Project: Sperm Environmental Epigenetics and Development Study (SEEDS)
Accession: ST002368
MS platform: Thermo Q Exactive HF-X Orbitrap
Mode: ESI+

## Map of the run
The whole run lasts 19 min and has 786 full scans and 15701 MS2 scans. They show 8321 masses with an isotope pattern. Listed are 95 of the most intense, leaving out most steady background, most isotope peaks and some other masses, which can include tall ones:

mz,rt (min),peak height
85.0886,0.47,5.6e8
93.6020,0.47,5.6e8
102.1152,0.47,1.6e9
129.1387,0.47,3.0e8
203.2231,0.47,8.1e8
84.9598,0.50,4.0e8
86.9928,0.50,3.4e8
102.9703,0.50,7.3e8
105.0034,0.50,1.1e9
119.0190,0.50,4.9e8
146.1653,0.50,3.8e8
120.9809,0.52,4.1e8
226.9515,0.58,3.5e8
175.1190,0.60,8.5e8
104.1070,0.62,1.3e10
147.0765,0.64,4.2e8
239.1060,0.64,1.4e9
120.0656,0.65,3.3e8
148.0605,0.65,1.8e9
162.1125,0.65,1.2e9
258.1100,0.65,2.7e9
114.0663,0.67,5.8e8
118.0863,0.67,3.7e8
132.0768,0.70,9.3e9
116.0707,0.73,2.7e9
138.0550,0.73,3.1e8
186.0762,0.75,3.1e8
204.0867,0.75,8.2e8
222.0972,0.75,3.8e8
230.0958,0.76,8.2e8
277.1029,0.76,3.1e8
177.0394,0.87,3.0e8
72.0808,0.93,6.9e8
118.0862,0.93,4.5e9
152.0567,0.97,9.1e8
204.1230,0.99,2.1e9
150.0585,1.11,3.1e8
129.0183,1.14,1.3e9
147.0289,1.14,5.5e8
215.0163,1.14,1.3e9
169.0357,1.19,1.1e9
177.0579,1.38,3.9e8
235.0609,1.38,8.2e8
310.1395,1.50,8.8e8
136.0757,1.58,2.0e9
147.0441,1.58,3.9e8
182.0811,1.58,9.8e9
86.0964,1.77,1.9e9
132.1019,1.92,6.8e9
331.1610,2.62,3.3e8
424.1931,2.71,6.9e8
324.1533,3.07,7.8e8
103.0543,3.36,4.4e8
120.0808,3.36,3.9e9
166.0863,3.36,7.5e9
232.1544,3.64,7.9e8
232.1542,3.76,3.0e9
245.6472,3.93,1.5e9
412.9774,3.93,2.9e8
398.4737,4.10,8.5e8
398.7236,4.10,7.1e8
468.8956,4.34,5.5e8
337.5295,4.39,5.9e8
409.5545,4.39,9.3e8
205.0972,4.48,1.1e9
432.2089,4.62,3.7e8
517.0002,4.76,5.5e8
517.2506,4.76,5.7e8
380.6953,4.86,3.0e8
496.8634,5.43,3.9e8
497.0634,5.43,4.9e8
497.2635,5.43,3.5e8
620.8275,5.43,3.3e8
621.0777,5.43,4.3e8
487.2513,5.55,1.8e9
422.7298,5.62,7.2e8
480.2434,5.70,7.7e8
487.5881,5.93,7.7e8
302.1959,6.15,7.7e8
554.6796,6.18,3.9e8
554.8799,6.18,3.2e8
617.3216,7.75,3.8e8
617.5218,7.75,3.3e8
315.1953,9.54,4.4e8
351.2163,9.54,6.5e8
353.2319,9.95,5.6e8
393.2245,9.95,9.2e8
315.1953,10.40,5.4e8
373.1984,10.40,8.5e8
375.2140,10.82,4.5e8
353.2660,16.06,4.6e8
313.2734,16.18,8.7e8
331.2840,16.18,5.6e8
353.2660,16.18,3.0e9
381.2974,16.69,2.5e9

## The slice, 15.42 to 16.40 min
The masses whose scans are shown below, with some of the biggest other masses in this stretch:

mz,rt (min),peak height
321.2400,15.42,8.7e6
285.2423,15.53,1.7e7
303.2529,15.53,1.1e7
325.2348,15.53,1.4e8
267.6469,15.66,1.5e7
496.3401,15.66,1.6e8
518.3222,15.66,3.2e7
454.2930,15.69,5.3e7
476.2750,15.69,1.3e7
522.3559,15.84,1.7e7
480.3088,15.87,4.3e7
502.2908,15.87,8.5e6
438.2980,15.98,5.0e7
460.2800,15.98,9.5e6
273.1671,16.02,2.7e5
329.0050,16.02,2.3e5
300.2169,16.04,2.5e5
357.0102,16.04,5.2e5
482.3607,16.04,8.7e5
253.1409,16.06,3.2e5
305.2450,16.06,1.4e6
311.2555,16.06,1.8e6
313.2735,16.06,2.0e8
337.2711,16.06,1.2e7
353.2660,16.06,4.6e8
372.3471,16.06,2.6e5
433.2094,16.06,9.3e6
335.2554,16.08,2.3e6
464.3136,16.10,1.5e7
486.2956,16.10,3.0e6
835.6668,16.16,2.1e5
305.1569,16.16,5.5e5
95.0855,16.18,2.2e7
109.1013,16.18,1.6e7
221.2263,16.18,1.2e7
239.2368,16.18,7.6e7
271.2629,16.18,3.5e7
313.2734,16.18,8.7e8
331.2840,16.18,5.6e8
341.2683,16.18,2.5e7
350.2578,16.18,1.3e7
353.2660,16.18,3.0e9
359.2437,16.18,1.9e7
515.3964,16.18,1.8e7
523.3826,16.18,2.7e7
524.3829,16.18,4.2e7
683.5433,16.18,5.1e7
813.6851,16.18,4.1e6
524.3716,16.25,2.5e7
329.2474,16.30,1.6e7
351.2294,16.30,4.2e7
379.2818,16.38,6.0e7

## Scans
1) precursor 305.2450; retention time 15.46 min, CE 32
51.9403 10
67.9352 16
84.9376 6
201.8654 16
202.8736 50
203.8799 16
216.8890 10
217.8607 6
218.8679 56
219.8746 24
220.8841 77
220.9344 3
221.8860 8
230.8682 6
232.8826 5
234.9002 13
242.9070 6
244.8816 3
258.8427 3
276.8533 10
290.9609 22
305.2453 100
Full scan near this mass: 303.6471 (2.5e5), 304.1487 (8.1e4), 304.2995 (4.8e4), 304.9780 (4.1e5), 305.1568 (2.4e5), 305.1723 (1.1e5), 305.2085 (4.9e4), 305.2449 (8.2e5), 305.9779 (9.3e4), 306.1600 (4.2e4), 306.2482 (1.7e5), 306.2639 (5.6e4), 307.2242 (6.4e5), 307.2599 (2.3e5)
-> Ion formula C18H34NaO2+; adduct and structure open. This ion alone may not settle the call. Some main peaks are unassigned, so the spectrum may be mixed. The spectrum may be mixed.

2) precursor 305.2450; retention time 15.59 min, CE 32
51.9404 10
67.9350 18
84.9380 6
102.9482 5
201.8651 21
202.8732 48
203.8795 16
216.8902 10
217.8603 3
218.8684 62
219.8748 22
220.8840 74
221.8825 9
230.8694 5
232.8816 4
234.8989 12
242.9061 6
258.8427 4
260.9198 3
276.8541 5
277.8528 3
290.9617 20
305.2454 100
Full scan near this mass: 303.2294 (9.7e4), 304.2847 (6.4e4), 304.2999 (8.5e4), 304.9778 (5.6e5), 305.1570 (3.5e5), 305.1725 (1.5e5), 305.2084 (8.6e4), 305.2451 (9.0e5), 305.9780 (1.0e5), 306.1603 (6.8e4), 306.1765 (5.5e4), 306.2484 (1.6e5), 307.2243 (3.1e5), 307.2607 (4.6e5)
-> Ion formula C18H34NaO2+; adduct and structure open. This ion alone may not settle the call. Some main peaks are unassigned, so the spectrum may be mixed. The spectrum may be mixed.

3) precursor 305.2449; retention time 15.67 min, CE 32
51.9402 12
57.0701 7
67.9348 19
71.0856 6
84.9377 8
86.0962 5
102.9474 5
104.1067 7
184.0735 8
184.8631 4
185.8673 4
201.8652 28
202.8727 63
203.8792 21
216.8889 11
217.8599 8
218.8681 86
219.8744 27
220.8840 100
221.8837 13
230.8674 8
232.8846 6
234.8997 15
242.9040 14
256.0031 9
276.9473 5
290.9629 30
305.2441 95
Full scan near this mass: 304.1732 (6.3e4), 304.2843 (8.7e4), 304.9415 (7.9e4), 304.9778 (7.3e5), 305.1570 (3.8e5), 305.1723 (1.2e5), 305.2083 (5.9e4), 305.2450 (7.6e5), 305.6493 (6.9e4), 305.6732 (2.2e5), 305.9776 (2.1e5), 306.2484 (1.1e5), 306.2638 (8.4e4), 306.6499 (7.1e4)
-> Ion formula C18H34NaO2+; adduct and structure open. This ion alone may not settle the call. Some main peaks are unassigned, so the spectrum may be mixed. The spectrum may be mixed.

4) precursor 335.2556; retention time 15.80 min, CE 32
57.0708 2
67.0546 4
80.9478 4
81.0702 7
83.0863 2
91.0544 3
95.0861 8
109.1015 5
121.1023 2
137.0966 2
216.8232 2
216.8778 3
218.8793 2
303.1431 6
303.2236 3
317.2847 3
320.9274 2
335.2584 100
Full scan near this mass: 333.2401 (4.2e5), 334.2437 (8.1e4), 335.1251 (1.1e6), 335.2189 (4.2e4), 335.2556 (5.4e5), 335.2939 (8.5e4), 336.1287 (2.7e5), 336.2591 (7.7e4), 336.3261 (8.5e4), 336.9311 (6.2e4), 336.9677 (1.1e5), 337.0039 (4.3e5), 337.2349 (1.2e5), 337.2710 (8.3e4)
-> Best ion formula, uncertain: C21H35O3+. Confidence 0.69. The spectrum may be mixed.
Peak formulas, by exact mass: 57.0708 C4H9+; 67.0546 C5H7+; 81.0702 C6H9+; 83.0863 C6H11+; 91.0544 C7H7+; 95.0861 C7H11+; 109.1015 C8H13+; 137.0966 C9H13O+ (C12H22O2 lost); 335.2584 precursor

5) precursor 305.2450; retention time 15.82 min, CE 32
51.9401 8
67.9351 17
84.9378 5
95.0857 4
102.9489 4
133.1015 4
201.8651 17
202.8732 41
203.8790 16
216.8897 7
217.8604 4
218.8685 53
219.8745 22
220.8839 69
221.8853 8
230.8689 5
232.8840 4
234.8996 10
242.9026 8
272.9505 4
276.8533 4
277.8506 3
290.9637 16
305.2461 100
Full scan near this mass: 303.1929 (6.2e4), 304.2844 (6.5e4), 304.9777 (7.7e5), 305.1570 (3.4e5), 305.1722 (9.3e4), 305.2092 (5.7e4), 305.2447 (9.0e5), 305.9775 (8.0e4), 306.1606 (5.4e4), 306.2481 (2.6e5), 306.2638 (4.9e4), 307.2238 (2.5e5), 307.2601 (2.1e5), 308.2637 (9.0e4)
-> Ion formula C18H34NaO2+; adduct and structure open. This ion alone may not settle the call. Some main peaks are unassigned, so the spectrum may be mixed. The spectrum may be mixed.

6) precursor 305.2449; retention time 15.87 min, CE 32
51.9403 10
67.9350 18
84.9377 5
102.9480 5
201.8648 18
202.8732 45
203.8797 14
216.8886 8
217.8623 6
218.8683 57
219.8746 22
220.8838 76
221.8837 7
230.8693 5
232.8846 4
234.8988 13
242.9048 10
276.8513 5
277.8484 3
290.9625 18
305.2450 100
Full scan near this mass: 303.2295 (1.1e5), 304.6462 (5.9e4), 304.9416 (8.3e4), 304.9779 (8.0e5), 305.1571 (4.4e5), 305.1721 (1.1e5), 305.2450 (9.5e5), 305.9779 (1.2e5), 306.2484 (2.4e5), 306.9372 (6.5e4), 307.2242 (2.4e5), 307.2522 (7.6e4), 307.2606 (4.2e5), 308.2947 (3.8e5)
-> Ion formula C18H34NaO2+; adduct and structure open. This ion alone may not settle the call. Some main peaks are unassigned, so the spectrum may be mixed. The spectrum may be mixed.

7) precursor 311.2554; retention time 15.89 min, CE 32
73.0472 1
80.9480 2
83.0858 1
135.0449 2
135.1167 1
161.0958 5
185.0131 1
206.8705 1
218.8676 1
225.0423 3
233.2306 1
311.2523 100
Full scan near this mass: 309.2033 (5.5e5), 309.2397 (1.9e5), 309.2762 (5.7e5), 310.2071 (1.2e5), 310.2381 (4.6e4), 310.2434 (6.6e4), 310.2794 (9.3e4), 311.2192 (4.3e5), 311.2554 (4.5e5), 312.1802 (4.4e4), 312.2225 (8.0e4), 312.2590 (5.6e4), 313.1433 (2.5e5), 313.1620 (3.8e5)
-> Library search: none. No formula scored well. Fragments with one fitting formula: 83.0858 C6H11+.

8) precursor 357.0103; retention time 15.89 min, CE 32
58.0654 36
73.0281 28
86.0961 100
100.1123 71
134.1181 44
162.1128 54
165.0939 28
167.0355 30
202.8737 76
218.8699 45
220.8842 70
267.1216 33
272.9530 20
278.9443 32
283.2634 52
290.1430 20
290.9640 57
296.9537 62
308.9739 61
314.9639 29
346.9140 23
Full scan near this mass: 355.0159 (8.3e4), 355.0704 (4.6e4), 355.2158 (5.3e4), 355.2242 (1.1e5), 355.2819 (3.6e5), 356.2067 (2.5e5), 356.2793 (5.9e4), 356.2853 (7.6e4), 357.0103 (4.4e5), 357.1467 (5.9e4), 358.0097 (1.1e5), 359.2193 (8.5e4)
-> Likely inorganic or metal-containing ion. Confidence 0.80.

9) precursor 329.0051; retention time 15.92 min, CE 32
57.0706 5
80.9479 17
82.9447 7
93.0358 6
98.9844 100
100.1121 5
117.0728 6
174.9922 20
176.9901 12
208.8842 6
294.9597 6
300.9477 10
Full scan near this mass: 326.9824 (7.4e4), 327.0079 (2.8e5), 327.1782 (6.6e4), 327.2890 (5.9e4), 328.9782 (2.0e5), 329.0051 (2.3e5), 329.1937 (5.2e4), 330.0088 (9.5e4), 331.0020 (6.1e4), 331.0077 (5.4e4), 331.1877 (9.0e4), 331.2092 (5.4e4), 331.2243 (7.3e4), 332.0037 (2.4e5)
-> Likely inorganic or metal-containing ion. Confidence 0.80. The spectrum may be mixed.

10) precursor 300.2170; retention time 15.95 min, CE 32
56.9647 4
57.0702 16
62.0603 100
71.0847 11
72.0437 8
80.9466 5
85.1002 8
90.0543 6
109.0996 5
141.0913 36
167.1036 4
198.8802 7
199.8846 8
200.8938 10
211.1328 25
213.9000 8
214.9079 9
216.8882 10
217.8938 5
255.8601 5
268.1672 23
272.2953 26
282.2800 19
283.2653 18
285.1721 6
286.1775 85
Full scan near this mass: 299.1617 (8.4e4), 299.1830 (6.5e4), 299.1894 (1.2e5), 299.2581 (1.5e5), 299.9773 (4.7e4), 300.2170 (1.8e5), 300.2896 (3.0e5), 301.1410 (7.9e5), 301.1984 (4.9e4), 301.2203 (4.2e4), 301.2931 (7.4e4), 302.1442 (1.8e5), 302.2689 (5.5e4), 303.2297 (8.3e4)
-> Best ion formula, uncertain: C16H30NO4+. The call may need more than this one scan. Confidence 0.79. The spectrum may be mixed.
Peak formulas, by exact mass: 57.0702 C4H9+; 62.0603 C2H8NO+; 71.0847 C5H11+; 72.0437 C3H6NO+; 90.0543 C3H8NO2+; 141.0913 C8H13O2+ (C8H17NO2 lost); 211.1328 C12H19O3+ (C4H11NO lost); 268.1672 C15H24O4+•

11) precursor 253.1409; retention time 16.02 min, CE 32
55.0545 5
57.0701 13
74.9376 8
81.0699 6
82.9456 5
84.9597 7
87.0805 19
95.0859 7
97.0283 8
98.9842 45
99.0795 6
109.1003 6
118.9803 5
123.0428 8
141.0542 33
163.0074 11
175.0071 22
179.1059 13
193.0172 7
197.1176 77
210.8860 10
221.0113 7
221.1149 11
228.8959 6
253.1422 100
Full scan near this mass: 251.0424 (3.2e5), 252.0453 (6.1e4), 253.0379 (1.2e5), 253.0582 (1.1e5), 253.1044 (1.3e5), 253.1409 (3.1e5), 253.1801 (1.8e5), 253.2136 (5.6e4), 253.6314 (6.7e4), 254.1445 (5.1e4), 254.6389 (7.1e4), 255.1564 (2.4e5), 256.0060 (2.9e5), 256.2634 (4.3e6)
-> Best ion formula, uncertain: C12H22NaO4+. Confidence 0.64. The spectrum may be mixed.
Peak formulas, by exact mass: 55.0545 C4H7+ (C8H15NaO4 lost); 57.0701 C4H9+ (C8H13NaO4 lost); 81.0699 C6H9+ (C6H13NaO4 lost); 87.0805 C5H11O+ (C7H11NaO3 lost); 95.0859 C7H11+ (C5H11NaO4 lost); 97.0283 C5H5O2+; 99.0795 C6H11O+ (C6H11NaO3 lost); 109.1003 C8H13+ (C4H9NaO4 lost); 141.0542 C7H9O3+; 179.1059 C11H15O2+; 197.1176 C11H17O3+; 221.1149 C11H18NaO3+ (CH4O lost); 253.1422 precursor
Ranked candidates for C12H22O4 [M+Na]+: 0.40 Dodecanedioic acid, O=C(O)CCCCCCCCCCC(=O)O; 0.60 not listed

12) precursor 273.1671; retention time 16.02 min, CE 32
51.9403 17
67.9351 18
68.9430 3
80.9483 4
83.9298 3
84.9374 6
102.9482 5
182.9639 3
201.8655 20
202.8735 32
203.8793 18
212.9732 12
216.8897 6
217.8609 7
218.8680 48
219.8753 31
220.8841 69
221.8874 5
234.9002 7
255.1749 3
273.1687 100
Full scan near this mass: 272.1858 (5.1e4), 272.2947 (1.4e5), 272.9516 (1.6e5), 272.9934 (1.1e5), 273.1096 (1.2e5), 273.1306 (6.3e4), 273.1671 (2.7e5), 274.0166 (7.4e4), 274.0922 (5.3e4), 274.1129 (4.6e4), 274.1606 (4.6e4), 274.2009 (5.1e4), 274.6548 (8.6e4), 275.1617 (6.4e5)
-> Likely inorganic or metal-containing ion. Confidence 0.80. The spectrum may be mixed.

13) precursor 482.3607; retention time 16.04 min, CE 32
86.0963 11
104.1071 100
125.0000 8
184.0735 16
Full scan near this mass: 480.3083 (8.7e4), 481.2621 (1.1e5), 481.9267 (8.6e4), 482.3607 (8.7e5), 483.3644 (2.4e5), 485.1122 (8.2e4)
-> C24H52NO6P, seen as [M+H]+: LPC O-16:0. (ether lysophosphatidylcholine).
Peak formulas, by exact mass: 86.0963 C5H12N+; 104.1071 C5H14NO+; 125.0000 C2H6O4P+; 184.0735 C5H15NO4P+

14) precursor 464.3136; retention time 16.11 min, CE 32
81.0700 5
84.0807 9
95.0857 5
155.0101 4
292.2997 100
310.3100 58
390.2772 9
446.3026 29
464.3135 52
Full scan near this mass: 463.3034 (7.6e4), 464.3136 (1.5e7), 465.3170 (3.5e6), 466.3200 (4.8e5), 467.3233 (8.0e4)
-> Ion C23H47NO6P+, likely [M+H]+ of C23H46NO6P; structure open. Confidence 0.97. Class: Glycerophospholipids.
Peak formulas, by exact mass: 81.0700 C6H9+; 84.0807 C5H10N+; 95.0857 C7H11+; 155.0101 C3H8O5P+; 292.2997 C20H38N+ (C3H9O6P lost); 310.3100 C20H40NO+ (C3H7O5P lost); 390.2772 C20H41NO4P+ (C3H6O2 lost); 446.3026 C23H45NO5P+ (H2O lost); 464.3135 precursor
Ranked candidates for C23H46NO6P [M+H]+: 0.13 CCCCCC=CCC=CCCCCCCCCNCCOP(=O)(O)OCC(O)CO (in silico); 0.87 not listed

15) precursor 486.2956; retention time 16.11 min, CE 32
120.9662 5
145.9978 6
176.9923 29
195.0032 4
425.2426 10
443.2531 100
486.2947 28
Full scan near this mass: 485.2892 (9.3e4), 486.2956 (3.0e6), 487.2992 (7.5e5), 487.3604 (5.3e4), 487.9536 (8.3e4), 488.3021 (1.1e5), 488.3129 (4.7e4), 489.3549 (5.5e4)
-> Elutes with scan 14, and the two masses fit one molecule, C23H46NO6P, as [M+H]+ there and [M+Na]+ here. [M+Na]+ of LPE O-18:2, C23H46NO6P. Confidence 0.90.
Peak formulas, by exact mass: 145.9978 C2H6NNaO3P+; 176.9923 C3H7NaO5P+; 195.0032 C3H9NaO6P+; 425.2426 C21H39NaO5P+ (C2H7NO lost); 443.2531 C21H41NaO6P+ (C2H5N lost); 486.2947 precursor

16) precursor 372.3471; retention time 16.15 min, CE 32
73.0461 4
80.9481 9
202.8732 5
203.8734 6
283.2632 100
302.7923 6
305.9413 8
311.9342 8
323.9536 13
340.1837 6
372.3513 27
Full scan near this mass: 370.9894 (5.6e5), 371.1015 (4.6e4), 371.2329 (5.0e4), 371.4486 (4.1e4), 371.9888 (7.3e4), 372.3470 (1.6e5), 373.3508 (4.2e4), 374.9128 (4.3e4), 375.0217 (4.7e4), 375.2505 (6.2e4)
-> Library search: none. Tentative formulas, best first: C22H46NO3+ 0.30.

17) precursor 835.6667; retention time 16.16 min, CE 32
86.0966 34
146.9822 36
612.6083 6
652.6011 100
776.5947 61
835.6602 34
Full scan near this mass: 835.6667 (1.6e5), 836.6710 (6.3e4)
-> [M+Na]+ of SM 42:2;O2, C47H93N2O6P. Confidence 0.96.
Peak formulas, by exact mass: 86.0966 C5H12N+; 146.9822 C2H5NaO4P+; 612.6083 C42H78NO+; 776.5947 C44H84NNaO6P+ (C3H9N lost); 835.6602 precursor

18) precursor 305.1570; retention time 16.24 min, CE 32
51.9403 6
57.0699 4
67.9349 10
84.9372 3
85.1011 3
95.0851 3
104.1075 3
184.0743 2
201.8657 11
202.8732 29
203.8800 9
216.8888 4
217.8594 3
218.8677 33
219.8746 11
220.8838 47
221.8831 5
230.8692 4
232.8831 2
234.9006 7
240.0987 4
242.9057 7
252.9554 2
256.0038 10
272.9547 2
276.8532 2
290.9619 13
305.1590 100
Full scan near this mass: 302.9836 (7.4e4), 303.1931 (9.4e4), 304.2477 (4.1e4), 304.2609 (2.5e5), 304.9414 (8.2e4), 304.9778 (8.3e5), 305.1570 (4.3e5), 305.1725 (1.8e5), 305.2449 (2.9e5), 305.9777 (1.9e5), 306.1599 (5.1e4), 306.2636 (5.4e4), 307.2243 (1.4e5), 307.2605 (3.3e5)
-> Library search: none. No formula scored well. Fragments with one fitting formula: 104.1075 C5H14NO+, 95.0851 C7H11+, 85.1011 C6H13+, 57.0699 C4H9+. The spectrum may be mixed.

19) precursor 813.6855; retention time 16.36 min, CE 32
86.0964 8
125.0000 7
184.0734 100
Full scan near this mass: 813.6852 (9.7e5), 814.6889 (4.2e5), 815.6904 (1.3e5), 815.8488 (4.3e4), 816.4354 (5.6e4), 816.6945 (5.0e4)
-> This mass peaks at the same time as that of scan 17, and together they fit one molecule, C47H93N2O6P, as [M+Na]+ there and [M+H]+ here. [M+H]+ of SM 42:2;O2, C47H93N2O6P. Confidence 0.99.
Peak formulas, by exact mass: 86.0964 C5H12N+; 125.0000 C2H6O4P+; 184.0734 C5H15NO4P+

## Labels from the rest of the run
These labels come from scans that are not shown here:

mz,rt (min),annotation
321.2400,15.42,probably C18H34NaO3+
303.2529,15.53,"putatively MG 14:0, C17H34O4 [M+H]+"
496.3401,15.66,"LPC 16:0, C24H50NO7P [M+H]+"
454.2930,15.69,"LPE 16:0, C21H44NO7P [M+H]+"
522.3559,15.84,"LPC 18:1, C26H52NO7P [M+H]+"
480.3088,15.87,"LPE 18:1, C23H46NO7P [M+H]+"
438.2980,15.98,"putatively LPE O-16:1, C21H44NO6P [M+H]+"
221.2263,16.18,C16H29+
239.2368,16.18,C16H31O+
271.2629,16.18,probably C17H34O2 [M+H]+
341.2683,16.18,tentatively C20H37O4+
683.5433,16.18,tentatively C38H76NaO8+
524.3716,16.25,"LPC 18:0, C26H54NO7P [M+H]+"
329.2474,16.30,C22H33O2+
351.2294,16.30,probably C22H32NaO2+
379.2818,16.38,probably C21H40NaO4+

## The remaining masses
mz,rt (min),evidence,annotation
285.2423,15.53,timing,probably [M+H-H2O]+ of the molecule that gives 303.2529 (putatively MG 14:0)
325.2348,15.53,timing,probably [M+Na]+ of the molecule that gives 303.2529 (putatively MG 14:0)
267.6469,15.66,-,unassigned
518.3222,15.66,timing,probably [M+Na]+ of the molecule that gives 496.3401 (LPC 16:0)
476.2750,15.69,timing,probably [M+Na]+ of the molecule that gives 454.2930 (LPE 16:0)
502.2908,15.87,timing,probably [M+Na]+ of the molecule that gives 480.3088 (LPE 18:1)
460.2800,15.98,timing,probably [M+Na]+ of the molecule that gives 438.2980 (putatively LPE O-16:1)
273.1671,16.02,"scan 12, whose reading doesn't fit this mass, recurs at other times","unassigned (perhaps background, or a peak's tail)"
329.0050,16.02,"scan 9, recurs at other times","probably an inorganic or metal-containing ion (perhaps background, or a peak's tail)"
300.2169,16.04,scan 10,tentatively C16H30NO4+ (the spectrum may be mixed)
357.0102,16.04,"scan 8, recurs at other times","probably an inorganic or metal-containing ion (perhaps background, or a peak's tail)"
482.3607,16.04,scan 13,"putatively LPC O-16:0, C24H52NO6P [M+H]+"
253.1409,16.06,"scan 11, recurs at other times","tentatively C12H22NaO4+ (the spectrum may be mixed) (perhaps background, or a peak's tail)"
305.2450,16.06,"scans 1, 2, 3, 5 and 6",probably C18H34NaO2+ (the spectrum may be mixed)
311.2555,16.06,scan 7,unassigned
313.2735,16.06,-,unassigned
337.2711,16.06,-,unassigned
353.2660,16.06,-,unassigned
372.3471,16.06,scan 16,unassigned
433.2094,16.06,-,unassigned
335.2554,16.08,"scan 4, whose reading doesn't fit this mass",unassigned
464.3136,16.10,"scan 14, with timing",probably [M+H]+ of the molecule that gives 486.2956 (LPE O-18:2)
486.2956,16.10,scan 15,"LPE O-18:2, C23H46NO6P [M+Na]+"
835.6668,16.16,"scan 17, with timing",probably [M+Na]+ of the molecule that gives 813.6851 (SM 42:2;O2)
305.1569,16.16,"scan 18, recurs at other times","unassigned (perhaps background, or a peak's tail)"
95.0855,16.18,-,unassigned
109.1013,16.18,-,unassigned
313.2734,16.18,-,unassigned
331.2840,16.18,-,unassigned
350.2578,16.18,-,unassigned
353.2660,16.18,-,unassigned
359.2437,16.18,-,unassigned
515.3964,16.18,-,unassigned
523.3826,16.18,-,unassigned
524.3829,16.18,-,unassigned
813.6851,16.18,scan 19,"SM 42:2;O2, C47H93N2O6P [M+H]+"

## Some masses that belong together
- At 15.53 min, 3 masses probably come from one molecule, putatively MG 14:0 (C17H34O4): 303.2529 [M+H]+, 325.2348 [M+Na]+ and 285.2423 [M+H-H2O]+.
- At 15.66 min, 2 masses probably come from one molecule, LPC 16:0 (C24H50NO7P): 496.3401 [M+H]+ and 518.3222 [M+Na]+.
- At 15.69 min, 2 masses probably come from one molecule, LPE 16:0 (C21H44NO7P): 454.2930 [M+H]+ and 476.2750 [M+Na]+.
- At 15.87 min, 2 masses probably come from one molecule, LPE 18:1 (C23H46NO7P): 480.3088 [M+H]+ and 502.2908 [M+Na]+.
- At 15.98 min, 2 masses probably come from one molecule, putatively LPE O-16:1 (C21H44NO6P): 438.2980 [M+H]+ and 460.2800 [M+Na]+.
- At 16.10 min, 2 masses probably come from one molecule, LPE O-18:2 (C23H46NO6P): 486.2956 [M+Na]+ and 464.3136 [M+H]+.
- At 16.18 min, 2 masses probably come from one molecule, SM 42:2;O2 (C47H93N2O6P): 813.6851 [M+H]+ and 835.6668 [M+Na]+.